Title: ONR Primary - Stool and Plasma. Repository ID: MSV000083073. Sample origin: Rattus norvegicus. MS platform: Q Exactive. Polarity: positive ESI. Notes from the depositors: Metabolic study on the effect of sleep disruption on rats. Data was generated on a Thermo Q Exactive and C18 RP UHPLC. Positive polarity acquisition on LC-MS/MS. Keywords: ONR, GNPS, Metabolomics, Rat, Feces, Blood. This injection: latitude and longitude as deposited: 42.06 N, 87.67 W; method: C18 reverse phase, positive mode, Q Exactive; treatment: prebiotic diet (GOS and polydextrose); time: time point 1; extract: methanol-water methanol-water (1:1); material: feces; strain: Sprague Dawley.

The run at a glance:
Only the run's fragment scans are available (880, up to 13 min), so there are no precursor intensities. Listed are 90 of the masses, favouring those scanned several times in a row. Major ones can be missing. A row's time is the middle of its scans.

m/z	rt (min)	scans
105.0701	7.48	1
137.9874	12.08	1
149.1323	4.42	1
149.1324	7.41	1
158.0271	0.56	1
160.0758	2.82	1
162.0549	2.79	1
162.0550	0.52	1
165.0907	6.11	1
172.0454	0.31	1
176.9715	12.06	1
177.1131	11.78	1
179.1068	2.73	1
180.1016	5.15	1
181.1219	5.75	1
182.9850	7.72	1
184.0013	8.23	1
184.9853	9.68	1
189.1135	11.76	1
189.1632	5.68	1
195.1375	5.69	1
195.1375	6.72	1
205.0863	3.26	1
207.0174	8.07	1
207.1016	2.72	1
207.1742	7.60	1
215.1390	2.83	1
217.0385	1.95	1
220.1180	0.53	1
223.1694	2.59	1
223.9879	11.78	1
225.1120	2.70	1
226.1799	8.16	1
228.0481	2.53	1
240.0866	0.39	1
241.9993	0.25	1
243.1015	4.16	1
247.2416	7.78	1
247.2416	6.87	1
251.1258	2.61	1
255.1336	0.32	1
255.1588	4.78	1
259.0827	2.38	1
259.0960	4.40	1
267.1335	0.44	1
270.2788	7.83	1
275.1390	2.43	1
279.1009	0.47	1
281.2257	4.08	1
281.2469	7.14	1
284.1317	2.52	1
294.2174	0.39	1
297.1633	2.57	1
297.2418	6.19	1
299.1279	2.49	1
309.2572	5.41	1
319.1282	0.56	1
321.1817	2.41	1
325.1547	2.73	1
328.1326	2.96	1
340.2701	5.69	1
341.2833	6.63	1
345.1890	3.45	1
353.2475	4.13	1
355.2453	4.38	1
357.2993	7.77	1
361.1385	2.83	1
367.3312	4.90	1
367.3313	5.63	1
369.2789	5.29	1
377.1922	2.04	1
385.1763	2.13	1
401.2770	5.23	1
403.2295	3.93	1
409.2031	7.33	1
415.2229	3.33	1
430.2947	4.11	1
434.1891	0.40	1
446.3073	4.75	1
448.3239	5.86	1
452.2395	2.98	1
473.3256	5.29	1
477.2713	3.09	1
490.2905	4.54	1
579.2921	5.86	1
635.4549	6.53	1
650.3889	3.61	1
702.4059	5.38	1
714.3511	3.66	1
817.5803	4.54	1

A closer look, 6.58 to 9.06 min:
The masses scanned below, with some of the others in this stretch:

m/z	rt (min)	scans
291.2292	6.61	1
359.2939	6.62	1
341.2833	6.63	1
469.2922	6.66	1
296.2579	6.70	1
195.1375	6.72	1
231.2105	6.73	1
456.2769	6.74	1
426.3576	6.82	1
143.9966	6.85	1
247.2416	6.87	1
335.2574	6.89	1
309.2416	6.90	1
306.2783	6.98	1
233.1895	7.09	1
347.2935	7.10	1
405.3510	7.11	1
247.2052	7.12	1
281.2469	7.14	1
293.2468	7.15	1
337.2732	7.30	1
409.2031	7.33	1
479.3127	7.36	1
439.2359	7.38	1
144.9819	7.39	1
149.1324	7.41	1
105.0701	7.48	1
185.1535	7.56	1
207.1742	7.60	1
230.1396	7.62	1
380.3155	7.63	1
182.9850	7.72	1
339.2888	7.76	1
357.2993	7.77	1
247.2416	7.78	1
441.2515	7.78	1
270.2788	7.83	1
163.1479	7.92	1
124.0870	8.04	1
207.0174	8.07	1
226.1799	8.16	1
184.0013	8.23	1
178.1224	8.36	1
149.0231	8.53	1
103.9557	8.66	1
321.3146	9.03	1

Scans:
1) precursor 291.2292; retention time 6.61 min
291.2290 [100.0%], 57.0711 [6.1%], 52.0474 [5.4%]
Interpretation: Tentative composition C17H32NaO2+. This ion alone may not settle the call.

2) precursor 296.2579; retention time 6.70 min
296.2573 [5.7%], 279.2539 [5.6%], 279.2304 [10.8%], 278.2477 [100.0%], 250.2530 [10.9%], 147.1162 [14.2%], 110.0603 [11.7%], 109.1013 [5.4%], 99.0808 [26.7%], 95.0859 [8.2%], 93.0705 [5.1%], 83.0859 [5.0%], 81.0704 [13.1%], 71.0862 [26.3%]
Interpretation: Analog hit: FA 18:2;O | [M+H]+ | delta -0.9840 | +HN -O. (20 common, 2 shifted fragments) So [M+H]+ of C18H33NO2. The link is tentative.
Peak formulas, by exact mass: 296.2573 C18H34NO2+ (precursor); 278.2477 C18H32NO+ loss of H2O; 147.1162 C11H15+; 109.1013 C8H13+ loss of C10H21NO2; 99.0808 C6H11O+ loss of C12H23NO; 95.0859 C7H11+; 93.0705 C7H9+; 83.0859 C6H11+; 81.0704 C6H9+; 71.0862 C5H11+

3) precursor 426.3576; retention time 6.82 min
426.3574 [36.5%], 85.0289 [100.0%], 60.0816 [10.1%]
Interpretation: Ion formula C25H48NO4+; adduct and structure open. (p = 1.00). Class: Fatty Acyls.
Peak formulas, by exact mass: 426.3574 C25H48NO4+ (precursor); 85.0289 C4H5O2+; 60.0816 C3H10N+

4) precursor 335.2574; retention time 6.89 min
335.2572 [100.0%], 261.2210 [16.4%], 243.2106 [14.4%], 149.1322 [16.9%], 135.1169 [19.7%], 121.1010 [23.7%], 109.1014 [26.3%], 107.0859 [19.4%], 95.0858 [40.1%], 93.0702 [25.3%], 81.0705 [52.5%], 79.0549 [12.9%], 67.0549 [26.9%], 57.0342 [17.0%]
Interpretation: Ion formula C21H35O3+; adduct and structure open. (p = 1.00).
Peak formulas, by exact mass: 335.2572 C21H35O3+ (precursor); 261.2210 C18H29O+ loss of C3H6O2; 243.2106 C18H27+ loss of C3H8O3; 149.1322 C11H17+ loss of C10H18O3; 135.1169 C10H15+; 121.1010 C9H13+; 109.1014 C8H13+; 107.0859 C8H11+; 95.0858 C7H11+; 93.0702 C7H9+; 81.0705 C6H9+; 79.0549 C6H7+; 67.0549 C5H7+; 57.0342 C3H5O+

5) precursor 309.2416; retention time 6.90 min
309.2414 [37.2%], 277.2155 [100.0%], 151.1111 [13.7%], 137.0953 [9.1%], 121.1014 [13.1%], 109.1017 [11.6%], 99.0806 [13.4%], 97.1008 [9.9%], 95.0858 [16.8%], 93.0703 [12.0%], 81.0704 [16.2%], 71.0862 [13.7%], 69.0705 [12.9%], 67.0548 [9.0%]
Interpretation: Ion formula C19H33O3+; adduct and structure open. (p = 0.99).
Candidates for C19H32O3 [M+H]+, with the chance of each: 10-(3,4-dimethyl-5-propylfuran-2-yl)decanoic acid, CCCc1oc(CCCCCCCCCC(=O)O)c(C)c1C 0.11; 11-(4-methyl-5-propylfuran-2-yl)undecanoic acid, CCCc1oc(CCCCCCCCCCC(=O)O)cc1C 0.04; something else 0.85
Peak formulas, by exact mass: 309.2414 C19H33O3+ (precursor); 277.2155 C18H29O2+ loss of CH4O; 151.1111 C10H15O+ loss of C9H18O2; 137.0953 C9H13O+ loss of C10H20O2; 121.1014 C9H13+ loss of C10H20O3; 109.1017 C8H13+; 99.0806 C6H11O+; 97.1008 C7H13+; 95.0858 C7H11+; 93.0703 C7H9+; 81.0704 C6H9+; 71.0862 C5H11+; 69.0705 C5H9+; 67.0548 C5H7+

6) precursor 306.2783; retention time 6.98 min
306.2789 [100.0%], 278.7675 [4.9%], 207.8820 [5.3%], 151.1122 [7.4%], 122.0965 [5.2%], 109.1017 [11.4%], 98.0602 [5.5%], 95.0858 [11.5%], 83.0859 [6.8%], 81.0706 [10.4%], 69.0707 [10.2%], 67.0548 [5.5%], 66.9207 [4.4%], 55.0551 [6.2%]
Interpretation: Ion formula C20H36NO+; adduct and structure open. (p = 0.99).
Peak formulas, by exact mass: 306.2789 C20H36NO+ (precursor); 151.1122 C10H15O+ loss of C10H21N; 122.0965 C8H12N+ loss of C12H24O; 109.1017 C8H13+ loss of C12H23NO; 98.0602 C5H8NO+; 95.0858 C7H11+; 83.0859 C6H11+; 81.0706 C6H9+; 69.0707 C5H9+; 67.0548 C5H7+; 55.0551 C4H7+

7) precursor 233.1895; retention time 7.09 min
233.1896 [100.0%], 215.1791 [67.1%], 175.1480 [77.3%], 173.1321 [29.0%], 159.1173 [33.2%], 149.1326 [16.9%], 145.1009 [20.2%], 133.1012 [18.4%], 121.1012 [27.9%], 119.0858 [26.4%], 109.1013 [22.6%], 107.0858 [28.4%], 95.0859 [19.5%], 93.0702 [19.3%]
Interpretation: Ion formula C16H25O+; adduct and structure open. (p = 1.00).
Peak formulas, by exact mass: 233.1896 C16H25O+ (precursor); 215.1791 C16H23+ loss of H2O; 175.1480 C13H19+ loss of C3H6O; 173.1321 C13H17+ loss of C3H8O; 159.1173 C12H15+ loss of C4H10O; 149.1326 C11H17+ loss of C5H8O; 145.1009 C11H13+ loss of C5H12O; 133.1012 C10H13+ loss of C6H12O; 121.1012 C9H13+ loss of C7H12O; 119.0858 C9H11+ loss of C7H14O; 109.1013 C8H13+ loss of C8H12O; 107.0858 C8H11+ loss of C8H14O; 95.0859 C7H11+ loss of C9H14O; 93.0702 C7H9+ loss of C9H16O

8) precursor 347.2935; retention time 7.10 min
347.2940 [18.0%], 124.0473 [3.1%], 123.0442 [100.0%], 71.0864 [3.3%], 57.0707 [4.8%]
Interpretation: Ion formula C23H39O2+; adduct and structure open. (p = 0.99).
Candidates for C23H38O2 [M+H]+, with the chance of each: 2-heptadecylcyclohexa-2,5-diene-1,4-dione, CCCCCCCCCCCCCCCCCC1=CC(=O)C=CC1=O 0.28; 4-[(Z)-heptadec-10-enyl]benzene-1,2-diol, CCCCCCC=CCCCCCCCCCc1ccc(O)c(O)c1 0.09; heptadecenylresorcinol, CCCCCCCCCCCCCCCC=Cc1c(O)cccc1O 0.03; something else 0.60
Peak formulas, by exact mass: 347.2940 C23H39O2+ (precursor); 123.0442 C7H7O2+; 57.0707 C4H9+

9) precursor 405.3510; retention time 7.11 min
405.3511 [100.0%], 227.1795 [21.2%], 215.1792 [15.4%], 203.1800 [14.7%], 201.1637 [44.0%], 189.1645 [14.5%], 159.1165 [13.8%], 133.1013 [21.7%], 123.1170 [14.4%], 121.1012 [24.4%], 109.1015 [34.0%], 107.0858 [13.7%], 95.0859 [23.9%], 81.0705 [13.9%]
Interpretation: Ion formula C30H45+; adduct and structure open. (p = 0.98).
Candidates for C30H48O2 [M+H-2H2O]+, with the chance of each: Ganodermadiol, CC(=CCCC(C)C1CCC2(C)C3=CCC4C(C)(CCC(O)C4(C)C)C3=CCC12C)CO 0.11; something else 0.89
Peak formulas, by exact mass: 405.3511 C30H45+ (precursor); 227.1795 C17H23+ loss of C13H22; 215.1792 C16H23+ loss of C14H22; 203.1800 C15H23+; 201.1637 C15H21+; 189.1645 C14H21+; 159.1165 C12H15+; 133.1013 C10H13+; 123.1170 C9H15+; 121.1012 C9H13+; 109.1015 C8H13+; 107.0858 C8H11+; 95.0859 C7H11+; 81.0705 C6H9+

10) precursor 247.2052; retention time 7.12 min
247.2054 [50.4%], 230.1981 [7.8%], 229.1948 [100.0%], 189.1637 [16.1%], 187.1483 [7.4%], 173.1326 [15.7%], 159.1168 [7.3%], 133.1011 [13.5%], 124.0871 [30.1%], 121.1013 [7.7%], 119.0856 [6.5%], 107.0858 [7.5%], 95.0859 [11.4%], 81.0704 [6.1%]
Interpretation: Ion formula C17H27O+; adduct and structure open. (p = 1.00).
Candidates for C17H26O [M+H]+, with the chance of each: CC(=O)CC1(C)C2CC3(CC=C2C)C(C)CCC13 0.13; CCC=CCC=CCC=CCC=CCCC(C)=O (in silico) 0.03; something else 0.84
Peak formulas, by exact mass: 247.2054 C17H27O+ (precursor); 229.1948 C17H25+ loss of H2O; 189.1637 C14H21+ loss of C3H6O; 187.1483 C14H19+ loss of C3H8O; 173.1326 C13H17+ loss of C4H10O; 159.1168 C12H15+ loss of C5H12O; 133.1011 C10H13+ loss of C7H14O; 121.1013 C9H13+ loss of C8H14O; 119.0856 C9H11+ loss of C8H16O; 107.0858 C8H11+ loss of C9H16O; 95.0859 C7H11+ loss of C10H16O; 81.0704 C6H9+ loss of C11H18O

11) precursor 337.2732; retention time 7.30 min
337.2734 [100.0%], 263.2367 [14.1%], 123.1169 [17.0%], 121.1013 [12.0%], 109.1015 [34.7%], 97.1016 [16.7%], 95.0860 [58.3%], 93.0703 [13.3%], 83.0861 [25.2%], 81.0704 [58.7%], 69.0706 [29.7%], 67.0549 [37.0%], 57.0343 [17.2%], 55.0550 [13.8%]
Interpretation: Ion formula C21H37O3+; adduct and structure open. (p = 1.00).
Peak formulas, by exact mass: 337.2734 C21H37O3+ (precursor); 263.2367 C18H31O+ loss of C3H6O2; 123.1169 C9H15+; 121.1013 C9H13+; 109.1015 C8H13+; 97.1016 C7H13+; 95.0860 C7H11+; 93.0703 C7H9+; 83.0861 C6H11+; 81.0704 C6H9+; 69.0706 C5H9+; 67.0549 C5H7+; 57.0343 C3H5O+; 55.0550 C4H7+

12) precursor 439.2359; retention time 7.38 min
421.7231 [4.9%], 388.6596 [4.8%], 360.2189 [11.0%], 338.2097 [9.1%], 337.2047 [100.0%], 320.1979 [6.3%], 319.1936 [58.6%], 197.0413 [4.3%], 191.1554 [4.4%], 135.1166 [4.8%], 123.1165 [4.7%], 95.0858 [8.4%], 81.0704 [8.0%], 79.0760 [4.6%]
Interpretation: Low-mass fragments fit 95.0858 C7H11+, 81.0704 C6H9+. No formula scored well. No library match.

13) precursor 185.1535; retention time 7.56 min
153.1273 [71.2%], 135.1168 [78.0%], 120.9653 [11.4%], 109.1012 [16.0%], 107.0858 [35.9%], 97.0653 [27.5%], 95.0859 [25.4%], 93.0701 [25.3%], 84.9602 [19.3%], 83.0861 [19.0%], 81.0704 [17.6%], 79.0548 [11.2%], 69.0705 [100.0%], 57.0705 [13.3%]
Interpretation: Ion formula C11H21O2+; adduct and structure open. (p = 1.00).
Peak formulas, by exact mass: 153.1273 C10H17O+ loss of CH4O; 135.1168 C10H15+; 109.1012 C8H13+ loss of C3H8O2; 107.0858 C8H11+; 97.0653 C6H9O+ loss of C5H12O; 95.0859 C7H11+ loss of C4H10O2; 93.0701 C7H9+; 83.0861 C6H11+ loss of C5H10O2; 81.0704 C6H9+ loss of C5H12O2; 79.0548 C6H7+; 69.0705 C5H9+ loss of C6H12O2; 57.0705 C4H9+ loss of C7H12O2

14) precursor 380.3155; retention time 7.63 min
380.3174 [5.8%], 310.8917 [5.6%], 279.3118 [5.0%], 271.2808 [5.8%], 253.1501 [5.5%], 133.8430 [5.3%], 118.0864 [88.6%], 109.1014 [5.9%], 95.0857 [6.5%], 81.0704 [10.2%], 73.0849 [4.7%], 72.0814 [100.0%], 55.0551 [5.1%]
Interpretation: C23H42NO3+; most likely C23H41NO3 as [M+H]+. No structure assigned. (p = 0.95).
Peak formulas, by exact mass: 380.3174 C23H42NO3+ (precursor); 118.0864 C5H12NO2+; 109.1014 C8H13+; 95.0857 C7H11+; 81.0704 C6H9+; 72.0814 C4H10N+; 55.0551 C4H7+

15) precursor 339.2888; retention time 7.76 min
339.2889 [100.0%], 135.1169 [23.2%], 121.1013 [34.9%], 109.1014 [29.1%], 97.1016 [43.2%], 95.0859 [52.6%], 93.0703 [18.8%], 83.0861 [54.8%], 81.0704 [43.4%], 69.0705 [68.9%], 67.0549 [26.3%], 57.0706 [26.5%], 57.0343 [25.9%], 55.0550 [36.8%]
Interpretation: Ion formula C21H39O3+; adduct and structure open. (p = 1.00).
Peak formulas, by exact mass: 339.2889 C21H39O3+ (precursor); 135.1169 C10H15+; 121.1013 C9H13+; 109.1014 C8H13+; 97.1016 C7H13+; 95.0859 C7H11+; 93.0703 C7H9+; 83.0861 C6H11+; 81.0704 C6H9+; 69.0705 C5H9+; 67.0549 C5H7+; 57.0706 C4H9+; 57.0343 C3H5O+; 55.0550 C4H7+

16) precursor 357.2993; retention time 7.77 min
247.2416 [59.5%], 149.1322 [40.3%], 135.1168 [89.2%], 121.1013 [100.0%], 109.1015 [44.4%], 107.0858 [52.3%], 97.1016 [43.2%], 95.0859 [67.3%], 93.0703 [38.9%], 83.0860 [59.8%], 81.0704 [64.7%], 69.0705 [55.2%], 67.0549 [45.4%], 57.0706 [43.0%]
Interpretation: Tentatively the lipid MG 18:1 (C21H40O4, [M+H]+). (p = 0.51).
Peak formulas, by exact mass: 247.2416 C18H31+; 149.1322 C11H17+; 135.1168 C10H15+; 121.1013 C9H13+; 109.1015 C8H13+; 107.0858 C8H11+; 97.1016 C7H13+; 95.0859 C7H11+; 93.0703 C7H9+; 83.0860 C6H11+; 81.0704 C6H9+; 69.0705 C5H9+; 67.0549 C5H7+; 57.0706 C4H9+

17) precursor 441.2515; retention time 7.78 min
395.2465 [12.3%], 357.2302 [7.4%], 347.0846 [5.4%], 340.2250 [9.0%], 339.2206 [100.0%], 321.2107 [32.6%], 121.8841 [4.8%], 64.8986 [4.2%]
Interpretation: Neutral losses: CH2O2 to 395.2465. Formula candidates: C23H38ClN2O4+ 0.09. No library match.

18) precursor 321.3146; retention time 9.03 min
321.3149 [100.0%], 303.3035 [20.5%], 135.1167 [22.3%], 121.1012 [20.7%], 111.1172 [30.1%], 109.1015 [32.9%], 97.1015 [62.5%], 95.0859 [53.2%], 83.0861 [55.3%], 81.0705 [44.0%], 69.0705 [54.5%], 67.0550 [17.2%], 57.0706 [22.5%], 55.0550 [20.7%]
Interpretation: Ion formula C22H41O+; adduct and structure open. (p = 1.00).
Peak formulas, by exact mass: 321.3149 C22H41O+ (precursor); 135.1167 C10H15+ loss of C12H26O; 121.1012 C9H13+; 111.1172 C8H15+; 109.1015 C8H13+; 97.1015 C7H13+; 95.0859 C7H11+; 83.0861 C6H11+; 81.0705 C6H9+; 69.0705 C5H9+; 67.0550 C5H7+; 57.0706 C4H9+; 55.0550 C4H7+

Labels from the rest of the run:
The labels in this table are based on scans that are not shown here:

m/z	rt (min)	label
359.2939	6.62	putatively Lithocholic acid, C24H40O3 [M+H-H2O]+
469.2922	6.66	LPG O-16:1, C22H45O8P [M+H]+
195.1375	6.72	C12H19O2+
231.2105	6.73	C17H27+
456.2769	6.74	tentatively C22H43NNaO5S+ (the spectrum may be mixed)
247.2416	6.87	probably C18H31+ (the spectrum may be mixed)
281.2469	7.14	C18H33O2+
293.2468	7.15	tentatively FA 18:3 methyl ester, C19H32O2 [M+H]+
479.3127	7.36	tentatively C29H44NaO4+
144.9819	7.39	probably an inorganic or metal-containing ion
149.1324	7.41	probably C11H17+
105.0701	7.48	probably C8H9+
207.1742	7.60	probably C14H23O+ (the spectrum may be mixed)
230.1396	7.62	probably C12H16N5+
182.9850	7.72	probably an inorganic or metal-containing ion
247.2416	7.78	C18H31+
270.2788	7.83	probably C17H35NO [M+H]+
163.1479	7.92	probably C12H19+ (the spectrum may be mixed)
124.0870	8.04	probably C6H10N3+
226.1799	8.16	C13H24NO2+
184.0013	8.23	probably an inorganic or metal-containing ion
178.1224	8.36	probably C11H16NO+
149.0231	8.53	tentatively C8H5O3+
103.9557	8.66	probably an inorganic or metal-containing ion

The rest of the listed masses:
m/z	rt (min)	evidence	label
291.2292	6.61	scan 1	tentatively C17H32NaO2+
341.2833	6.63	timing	probably [M+H-2H2O]+ of the molecule that gives 359.2939 (putatively Lithocholic acid)
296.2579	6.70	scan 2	probably C18H33NO2 [M+H]+
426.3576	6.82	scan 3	C25H48NO4+
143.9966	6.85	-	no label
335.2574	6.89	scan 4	C21H35O3+
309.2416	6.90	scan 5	C19H33O3+
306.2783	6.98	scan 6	C20H36NO+
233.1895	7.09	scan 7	C16H25O+
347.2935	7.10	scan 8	C23H39O2+
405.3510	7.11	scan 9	C30H45+
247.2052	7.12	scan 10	C17H27O+
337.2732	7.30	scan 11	C21H37O3+
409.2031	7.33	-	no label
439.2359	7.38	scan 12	no label
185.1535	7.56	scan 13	C11H21O2+
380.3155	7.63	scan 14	probably C23H41NO3 [M+H]+
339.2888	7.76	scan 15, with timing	probably [M+H-H2O]+ of the molecule that gives 357.2993 (tentatively MG 18:1)
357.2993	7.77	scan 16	tentatively MG 18:1, C21H40O4 [M+H]+
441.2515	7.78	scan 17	no label
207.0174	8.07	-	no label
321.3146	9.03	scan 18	C22H41O+

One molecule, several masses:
- At 6.62 min, 2 masses probably come from one molecule, putatively Lithocholic acid (C24H40O3): 359.2939 [M+H-H2O]+ and 341.2833 [M+H-2H2O]+.
- At 7.77 min, 2 masses probably come from one molecule, tentatively MG 18:1 (C21H40O4): 357.2993 [M+H]+ and 339.2888 [M+H-H2O]+.